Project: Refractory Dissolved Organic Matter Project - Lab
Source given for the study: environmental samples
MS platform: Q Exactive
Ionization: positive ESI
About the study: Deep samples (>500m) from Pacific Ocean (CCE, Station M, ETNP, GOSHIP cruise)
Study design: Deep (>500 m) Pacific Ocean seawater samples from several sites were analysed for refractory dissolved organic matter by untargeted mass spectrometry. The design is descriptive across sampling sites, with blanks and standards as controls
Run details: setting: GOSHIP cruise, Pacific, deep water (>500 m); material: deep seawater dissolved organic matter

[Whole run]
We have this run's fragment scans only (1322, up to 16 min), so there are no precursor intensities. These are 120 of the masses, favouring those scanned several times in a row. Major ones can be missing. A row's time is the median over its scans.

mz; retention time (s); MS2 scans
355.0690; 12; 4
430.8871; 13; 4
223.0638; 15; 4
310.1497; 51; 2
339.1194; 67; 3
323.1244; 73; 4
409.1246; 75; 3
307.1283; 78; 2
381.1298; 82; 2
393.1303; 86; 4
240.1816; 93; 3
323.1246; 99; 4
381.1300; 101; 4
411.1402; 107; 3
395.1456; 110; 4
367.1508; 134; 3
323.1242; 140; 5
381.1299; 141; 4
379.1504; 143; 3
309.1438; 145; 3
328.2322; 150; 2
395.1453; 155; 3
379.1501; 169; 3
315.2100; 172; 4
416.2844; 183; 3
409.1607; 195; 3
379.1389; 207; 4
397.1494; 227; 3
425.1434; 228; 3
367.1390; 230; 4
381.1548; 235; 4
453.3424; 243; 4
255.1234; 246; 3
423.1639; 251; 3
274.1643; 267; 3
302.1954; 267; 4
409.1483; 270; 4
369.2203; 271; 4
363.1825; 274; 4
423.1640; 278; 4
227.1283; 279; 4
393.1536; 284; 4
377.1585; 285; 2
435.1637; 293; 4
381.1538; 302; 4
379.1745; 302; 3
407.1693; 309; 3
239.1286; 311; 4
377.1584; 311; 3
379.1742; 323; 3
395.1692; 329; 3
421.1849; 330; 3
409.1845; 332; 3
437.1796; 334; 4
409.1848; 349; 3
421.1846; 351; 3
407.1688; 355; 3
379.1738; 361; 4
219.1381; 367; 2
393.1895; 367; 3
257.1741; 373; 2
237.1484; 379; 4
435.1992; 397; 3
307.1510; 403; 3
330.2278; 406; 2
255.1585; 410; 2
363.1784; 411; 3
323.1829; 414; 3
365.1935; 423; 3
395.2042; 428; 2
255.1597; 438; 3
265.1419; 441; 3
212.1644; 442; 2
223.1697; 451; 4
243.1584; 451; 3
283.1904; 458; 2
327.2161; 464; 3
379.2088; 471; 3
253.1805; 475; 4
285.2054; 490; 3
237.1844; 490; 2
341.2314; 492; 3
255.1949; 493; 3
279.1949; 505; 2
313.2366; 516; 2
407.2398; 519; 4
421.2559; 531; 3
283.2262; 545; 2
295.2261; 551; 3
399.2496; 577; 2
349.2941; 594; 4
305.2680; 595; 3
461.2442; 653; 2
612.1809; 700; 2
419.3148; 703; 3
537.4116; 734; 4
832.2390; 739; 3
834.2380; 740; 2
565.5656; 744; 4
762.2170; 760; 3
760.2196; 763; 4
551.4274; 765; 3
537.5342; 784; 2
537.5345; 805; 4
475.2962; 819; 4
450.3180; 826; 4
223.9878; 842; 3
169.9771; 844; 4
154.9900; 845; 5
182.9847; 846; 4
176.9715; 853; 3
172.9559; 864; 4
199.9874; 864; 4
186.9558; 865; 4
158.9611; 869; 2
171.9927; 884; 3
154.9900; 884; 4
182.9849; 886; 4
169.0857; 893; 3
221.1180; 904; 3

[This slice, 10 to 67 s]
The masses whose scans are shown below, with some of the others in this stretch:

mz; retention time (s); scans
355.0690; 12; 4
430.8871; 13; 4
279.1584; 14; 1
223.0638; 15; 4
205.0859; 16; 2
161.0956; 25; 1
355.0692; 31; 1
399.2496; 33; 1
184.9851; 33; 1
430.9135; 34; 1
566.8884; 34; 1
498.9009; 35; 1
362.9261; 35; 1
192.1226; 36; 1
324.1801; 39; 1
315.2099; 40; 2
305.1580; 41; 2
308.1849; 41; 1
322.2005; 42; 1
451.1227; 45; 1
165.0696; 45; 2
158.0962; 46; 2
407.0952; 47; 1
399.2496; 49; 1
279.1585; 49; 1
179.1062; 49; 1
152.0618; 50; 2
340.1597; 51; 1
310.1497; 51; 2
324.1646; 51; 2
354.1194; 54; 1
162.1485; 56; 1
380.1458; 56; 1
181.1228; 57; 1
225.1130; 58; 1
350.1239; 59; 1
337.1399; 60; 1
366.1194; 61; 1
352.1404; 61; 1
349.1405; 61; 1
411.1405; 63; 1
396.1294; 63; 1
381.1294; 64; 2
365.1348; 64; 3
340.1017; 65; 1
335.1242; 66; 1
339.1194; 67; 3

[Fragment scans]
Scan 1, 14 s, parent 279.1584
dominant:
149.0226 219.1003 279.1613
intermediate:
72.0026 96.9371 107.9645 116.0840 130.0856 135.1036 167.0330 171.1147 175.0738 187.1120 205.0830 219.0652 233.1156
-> C16H23O4+; most likely C16H22O4 as [M+H]+. No structure assigned.
Ranked candidates for C16H22O4 [M+H]+:
Dibutyl phthalate, CCCCOC(=O)c1ccccc1C(=O)OCCCC: 0.17
Diisobutyl phthalate, CC(C)COC(=O)c1ccccc1C(=O)OCC(C)C: 0.05
other: 0.78
Peak assignments:
233.1156 = C14H17O3+ loss of C2H6O
219.1003 = C13H15O3+ loss of C3H8O
175.0738 = C11H11O2+ loss of C5H12O2
167.0330 = C8H7O4+ loss of C8H16
149.0226 = C8H5O3+ loss of C8H18O

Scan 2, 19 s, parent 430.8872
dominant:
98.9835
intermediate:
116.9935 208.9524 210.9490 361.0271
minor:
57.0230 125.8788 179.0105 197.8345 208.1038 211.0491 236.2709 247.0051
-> Likely inorganic or metal-containing ion.

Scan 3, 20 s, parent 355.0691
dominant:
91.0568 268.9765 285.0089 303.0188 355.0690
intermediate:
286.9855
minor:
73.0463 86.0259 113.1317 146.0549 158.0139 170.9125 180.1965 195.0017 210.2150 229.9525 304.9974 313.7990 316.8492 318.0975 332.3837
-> Likely siloxane background ion. A better scan would help confirm this.

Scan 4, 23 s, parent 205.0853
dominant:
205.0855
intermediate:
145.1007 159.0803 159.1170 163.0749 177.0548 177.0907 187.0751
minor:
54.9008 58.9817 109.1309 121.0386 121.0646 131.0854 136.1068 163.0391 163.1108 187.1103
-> Composition C12H13O3+; not identified further. A better scan would help confirm this.
Peak assignments:
205.0855 = precursor
187.0751 = C12H11O2+ loss of H2O
177.0907 = C11H13O2+ loss of CO
177.0548 = C10H9O3+ loss of C2H4
163.0749 = C10H11O2+ loss of C2H2O
163.0391 = C9H7O3+ loss of C3H6
159.0803 = C11H11O+ loss of CH2O2
131.0854 = C10H11+ loss of C2H2O3
121.0646 = C8H9O+ loss of C4H4O2

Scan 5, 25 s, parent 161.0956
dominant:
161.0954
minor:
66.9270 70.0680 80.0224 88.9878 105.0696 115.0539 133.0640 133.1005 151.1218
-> C11H13O+; most likely C11H12O as [M+H]+. No structure assigned.
Peak assignments:
161.0954 = precursor
133.1005 = C10H13+ loss of CO
133.0640 = C9H9O+ loss of C2H4
115.0539 = C9H7+ loss of C2H6O
105.0696 = C8H9+ loss of C3H4O

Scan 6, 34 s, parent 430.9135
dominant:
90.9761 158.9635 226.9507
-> Likely salt cluster ion.

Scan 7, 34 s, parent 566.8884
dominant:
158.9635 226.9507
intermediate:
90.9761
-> Likely salt cluster ion.

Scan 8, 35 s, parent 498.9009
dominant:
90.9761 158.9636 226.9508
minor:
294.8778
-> Likely salt cluster ion.

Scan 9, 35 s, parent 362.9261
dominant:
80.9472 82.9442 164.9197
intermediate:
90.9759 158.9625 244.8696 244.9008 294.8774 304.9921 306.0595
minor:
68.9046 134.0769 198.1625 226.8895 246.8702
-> Likely salt cluster ion.

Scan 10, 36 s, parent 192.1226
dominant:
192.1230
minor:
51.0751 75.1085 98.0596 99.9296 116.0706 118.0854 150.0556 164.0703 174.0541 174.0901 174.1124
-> C8H18NO4+; most likely C8H17NO4 as [M+H]+. No structure assigned.
Peak assignments:
192.1230 = precursor
174.1124 = C8H16NO3+ loss of H2O
118.0854 = C5H12NO2+ loss of C3H6O2
116.0706 = C5H10NO2+ loss of C3H8O2
98.0596 = C5H8NO+

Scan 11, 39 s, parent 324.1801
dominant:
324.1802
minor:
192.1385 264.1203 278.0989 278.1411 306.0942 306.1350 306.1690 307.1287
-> Ion formula probably C17H26NO5+. A better scan would help confirm this.

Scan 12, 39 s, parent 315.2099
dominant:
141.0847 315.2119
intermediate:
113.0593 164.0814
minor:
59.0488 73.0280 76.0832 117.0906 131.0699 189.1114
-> Fragments with one fitting formula: 117.0906 C6H13O2+, 113.0593 C6H9O2+, 73.0280 C3H5O2+, 59.0488 C3H7O+.

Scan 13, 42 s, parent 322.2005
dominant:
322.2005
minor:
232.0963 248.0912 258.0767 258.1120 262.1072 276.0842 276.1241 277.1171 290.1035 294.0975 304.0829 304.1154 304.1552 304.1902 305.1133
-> Ion formula probably C18H28NO4+. A better scan would help confirm this.

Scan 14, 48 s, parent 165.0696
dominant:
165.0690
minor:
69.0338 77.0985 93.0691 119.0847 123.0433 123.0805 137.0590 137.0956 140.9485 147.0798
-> Not annotated.

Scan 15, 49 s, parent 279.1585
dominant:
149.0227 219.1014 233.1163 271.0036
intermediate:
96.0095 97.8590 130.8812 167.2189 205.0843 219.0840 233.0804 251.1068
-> [M+H]+ of C16H22O4; a weak lead is Dibutyl phthalate, CCCCOC(=O)c1ccccc1C(=O)OCCCC or something close to it.

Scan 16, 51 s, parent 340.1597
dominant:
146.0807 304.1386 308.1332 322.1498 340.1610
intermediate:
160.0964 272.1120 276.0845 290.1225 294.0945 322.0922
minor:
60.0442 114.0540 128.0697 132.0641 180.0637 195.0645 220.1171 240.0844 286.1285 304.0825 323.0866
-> Mass differences fit CH4O to 308.1332, 2 H2O to 304.1386, C6H12O6 to 160.0964. Fragments with one fitting formula: 160.0964 C7H14NO3+, 146.0807 C6H12NO3+, 128.0697 C6H10NO2+, 114.0540 C5H8NO2+, 60.0442 C2H6NO+.

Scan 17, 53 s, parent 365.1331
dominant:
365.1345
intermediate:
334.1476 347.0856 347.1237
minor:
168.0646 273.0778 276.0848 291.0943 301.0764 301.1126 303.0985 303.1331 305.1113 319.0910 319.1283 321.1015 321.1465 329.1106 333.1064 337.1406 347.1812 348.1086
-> Ion formula probably C17H21N2O7+.

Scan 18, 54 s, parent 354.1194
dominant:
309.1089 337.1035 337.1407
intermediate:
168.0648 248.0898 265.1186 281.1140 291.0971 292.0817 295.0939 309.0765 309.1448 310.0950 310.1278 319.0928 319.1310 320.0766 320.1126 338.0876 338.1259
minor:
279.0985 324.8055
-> Fragments with one fitting formula: 168.0648 C8H10NO3+.

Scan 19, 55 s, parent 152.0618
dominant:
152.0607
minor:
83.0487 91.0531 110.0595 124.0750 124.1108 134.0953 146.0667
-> No annotation.

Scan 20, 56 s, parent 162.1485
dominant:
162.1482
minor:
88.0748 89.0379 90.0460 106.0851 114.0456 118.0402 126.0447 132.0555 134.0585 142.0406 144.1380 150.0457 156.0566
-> C8H20NO2+; most likely C8H19NO2 as [M+H]+. No structure assigned.

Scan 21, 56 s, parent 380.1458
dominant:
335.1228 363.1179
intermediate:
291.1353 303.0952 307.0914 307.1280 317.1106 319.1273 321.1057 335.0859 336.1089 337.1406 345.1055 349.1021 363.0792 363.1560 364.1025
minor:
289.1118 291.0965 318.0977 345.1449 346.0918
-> Mass differences fit NH3 to 363.1179, CH5N to 349.1021, HNCO to 337.1406, CH3NO to 335.1228. Tentative formulas, best first: C18H26N3O2S2+ 0.16.

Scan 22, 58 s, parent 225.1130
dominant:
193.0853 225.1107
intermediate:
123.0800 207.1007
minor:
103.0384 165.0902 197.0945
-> Mass differences fit CH4O to 193.0853. Fragments with one fitting formula: 123.0800 C8H11O+, 103.0384 C4H7O3+.

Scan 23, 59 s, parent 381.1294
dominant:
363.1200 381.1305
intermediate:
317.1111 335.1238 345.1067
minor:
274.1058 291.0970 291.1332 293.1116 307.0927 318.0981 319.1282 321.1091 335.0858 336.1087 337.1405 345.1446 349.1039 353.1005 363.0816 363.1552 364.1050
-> Likely metal adduct ion.

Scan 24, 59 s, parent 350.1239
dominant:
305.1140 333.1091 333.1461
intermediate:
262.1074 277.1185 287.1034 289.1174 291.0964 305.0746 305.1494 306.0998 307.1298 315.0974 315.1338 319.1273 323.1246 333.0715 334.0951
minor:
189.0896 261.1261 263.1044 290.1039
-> Likely metal adduct ion.

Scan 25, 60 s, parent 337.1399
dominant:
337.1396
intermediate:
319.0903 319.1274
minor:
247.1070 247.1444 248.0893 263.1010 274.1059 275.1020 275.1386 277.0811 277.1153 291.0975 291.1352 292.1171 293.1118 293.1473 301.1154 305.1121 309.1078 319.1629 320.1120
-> Ion formula probably C16H21N2O6+.
Peak assignments:
337.1396 = precursor
320.1120 = C16H18NO6+ loss of NH3
319.1274 = C16H19N2O5+ loss of H2O
309.1078 = C14H17N2O6+ loss of C2H4
305.1121 = C15H17N2O5+ loss of CH4O
293.1118 = C14H17N2O5+ loss of C2H4O
292.1171 = C15H18NO5+ loss of CH3NO
277.0811 = C13H13N2O5+ loss of C3H8O
275.1386 = C15H19N2O3+ loss of CH2O3
275.1020 = C14H15N2O4+ loss of C2H6O2
274.1059 = C15H16NO4+ loss of CH5NO2
263.1010 = C13H15N2O4+ loss of C3H6O2
247.1070 = C13H15N2O3+ loss of C3H6O3

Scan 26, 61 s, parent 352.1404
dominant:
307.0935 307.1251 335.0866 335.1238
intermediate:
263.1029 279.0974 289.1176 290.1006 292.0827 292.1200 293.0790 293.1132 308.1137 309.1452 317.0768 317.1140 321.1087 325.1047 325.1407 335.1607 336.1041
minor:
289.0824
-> Likely metal adduct ion.

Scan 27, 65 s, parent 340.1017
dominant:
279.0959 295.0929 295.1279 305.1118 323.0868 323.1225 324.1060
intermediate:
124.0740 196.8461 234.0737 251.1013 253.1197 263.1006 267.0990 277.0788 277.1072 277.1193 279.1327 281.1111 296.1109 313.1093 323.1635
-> Mass differences fit CO2 to 296.1109.

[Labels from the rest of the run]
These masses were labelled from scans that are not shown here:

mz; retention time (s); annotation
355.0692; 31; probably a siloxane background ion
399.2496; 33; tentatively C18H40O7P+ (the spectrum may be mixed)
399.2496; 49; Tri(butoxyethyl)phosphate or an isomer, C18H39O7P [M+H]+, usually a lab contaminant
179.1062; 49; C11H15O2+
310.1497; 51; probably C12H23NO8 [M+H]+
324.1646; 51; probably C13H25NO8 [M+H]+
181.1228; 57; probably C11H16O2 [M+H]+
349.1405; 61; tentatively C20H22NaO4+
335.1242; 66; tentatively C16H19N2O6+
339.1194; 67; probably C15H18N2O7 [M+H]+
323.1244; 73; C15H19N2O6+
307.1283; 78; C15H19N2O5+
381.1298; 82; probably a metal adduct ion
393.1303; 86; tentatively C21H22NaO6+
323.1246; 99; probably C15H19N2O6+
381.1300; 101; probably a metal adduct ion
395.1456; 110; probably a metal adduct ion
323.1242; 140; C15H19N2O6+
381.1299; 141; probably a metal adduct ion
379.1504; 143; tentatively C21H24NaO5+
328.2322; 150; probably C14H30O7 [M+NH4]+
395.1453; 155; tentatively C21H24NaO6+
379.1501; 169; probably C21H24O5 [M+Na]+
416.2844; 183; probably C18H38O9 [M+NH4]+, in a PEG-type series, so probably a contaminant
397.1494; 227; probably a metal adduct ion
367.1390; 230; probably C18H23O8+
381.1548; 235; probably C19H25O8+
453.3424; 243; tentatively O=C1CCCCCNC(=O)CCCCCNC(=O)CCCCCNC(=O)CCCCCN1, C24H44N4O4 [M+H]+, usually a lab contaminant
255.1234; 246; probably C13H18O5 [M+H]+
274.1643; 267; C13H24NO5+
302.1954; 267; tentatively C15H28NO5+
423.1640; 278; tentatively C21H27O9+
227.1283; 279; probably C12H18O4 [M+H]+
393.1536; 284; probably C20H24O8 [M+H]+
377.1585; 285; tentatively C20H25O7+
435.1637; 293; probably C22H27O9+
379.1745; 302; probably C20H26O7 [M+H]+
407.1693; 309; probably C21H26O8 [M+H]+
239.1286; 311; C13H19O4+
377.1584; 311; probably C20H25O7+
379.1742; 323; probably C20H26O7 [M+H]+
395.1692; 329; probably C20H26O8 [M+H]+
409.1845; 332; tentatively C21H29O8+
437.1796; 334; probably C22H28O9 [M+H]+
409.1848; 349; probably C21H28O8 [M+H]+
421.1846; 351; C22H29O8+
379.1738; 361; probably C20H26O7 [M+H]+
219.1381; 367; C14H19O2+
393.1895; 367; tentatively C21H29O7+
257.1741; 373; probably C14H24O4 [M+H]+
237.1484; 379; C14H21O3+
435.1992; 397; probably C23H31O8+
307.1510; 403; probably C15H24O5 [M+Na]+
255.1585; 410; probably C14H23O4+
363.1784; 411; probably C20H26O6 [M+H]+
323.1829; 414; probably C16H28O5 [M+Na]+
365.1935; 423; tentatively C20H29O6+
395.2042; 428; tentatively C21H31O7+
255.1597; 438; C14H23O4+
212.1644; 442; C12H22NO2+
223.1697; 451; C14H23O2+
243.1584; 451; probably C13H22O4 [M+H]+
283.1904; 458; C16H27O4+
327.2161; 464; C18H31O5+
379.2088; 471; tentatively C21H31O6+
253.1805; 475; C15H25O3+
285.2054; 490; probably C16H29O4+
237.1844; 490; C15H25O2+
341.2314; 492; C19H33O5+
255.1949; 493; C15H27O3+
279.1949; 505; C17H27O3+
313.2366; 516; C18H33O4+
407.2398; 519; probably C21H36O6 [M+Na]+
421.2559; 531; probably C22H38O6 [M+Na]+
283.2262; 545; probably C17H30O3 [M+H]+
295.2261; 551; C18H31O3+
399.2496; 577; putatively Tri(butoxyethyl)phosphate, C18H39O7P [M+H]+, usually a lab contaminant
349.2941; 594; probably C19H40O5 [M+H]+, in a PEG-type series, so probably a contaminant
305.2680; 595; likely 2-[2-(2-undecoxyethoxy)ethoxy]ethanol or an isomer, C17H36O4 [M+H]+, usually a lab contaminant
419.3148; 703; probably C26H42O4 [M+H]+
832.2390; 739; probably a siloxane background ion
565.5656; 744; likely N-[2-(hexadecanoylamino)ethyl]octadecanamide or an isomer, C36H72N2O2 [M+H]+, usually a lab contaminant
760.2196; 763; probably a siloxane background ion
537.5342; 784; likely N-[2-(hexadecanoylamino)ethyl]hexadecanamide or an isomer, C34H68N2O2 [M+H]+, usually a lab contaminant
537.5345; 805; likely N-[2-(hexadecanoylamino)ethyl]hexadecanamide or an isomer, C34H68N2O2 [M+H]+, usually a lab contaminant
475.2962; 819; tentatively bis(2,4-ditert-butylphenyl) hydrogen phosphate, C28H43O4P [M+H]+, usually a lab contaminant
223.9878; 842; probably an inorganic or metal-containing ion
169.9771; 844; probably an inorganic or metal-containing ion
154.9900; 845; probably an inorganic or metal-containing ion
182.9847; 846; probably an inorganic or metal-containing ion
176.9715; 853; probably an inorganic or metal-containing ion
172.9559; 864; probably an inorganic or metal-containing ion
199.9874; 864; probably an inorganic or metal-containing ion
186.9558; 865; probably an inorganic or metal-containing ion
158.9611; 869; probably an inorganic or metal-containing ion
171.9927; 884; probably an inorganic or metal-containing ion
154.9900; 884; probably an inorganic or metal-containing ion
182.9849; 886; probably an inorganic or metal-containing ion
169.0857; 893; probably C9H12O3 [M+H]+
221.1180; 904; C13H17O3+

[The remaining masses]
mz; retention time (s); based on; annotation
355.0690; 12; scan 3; probably a siloxane background ion
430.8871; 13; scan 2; probably an inorganic or metal-containing ion
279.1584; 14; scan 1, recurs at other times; probably C16H22O4 [M+H]+ (perhaps background, or a peak's tail)
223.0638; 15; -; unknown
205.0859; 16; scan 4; probably C12H13O3+
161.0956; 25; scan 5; probably C11H12O [M+H]+
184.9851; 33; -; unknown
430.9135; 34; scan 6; probably a salt cluster ion
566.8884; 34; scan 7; probably a salt cluster ion
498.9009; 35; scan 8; probably a salt cluster ion
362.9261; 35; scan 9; probably a salt cluster ion
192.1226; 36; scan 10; probably C8H17NO4 [M+H]+
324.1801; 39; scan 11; tentatively C17H26NO5+
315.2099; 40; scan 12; unknown
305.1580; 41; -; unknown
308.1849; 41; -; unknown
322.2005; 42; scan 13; tentatively C18H28NO4+
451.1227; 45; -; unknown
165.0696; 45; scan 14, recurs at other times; unknown (perhaps background, or a peak's tail)
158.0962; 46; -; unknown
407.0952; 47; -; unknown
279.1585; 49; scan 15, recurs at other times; tentatively Dibutyl phthalate or an isomer, C16H22O4 [M+H]+, usually a lab contaminant (perhaps background, or a peak's tail)
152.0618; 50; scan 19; unknown
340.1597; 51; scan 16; unknown
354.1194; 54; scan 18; unknown
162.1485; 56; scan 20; probably C8H19NO2 [M+H]+
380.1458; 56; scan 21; unknown
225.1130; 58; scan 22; unknown
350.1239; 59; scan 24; probably a metal adduct ion
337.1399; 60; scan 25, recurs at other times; tentatively C16H21N2O6+ (perhaps background, or a peak's tail)
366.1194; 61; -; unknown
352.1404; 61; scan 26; probably a metal adduct ion
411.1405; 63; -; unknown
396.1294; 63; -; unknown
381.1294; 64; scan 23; probably a metal adduct ion
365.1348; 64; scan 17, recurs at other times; tentatively C17H21N2O7+ (perhaps background, or a peak's tail)
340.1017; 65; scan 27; unknown
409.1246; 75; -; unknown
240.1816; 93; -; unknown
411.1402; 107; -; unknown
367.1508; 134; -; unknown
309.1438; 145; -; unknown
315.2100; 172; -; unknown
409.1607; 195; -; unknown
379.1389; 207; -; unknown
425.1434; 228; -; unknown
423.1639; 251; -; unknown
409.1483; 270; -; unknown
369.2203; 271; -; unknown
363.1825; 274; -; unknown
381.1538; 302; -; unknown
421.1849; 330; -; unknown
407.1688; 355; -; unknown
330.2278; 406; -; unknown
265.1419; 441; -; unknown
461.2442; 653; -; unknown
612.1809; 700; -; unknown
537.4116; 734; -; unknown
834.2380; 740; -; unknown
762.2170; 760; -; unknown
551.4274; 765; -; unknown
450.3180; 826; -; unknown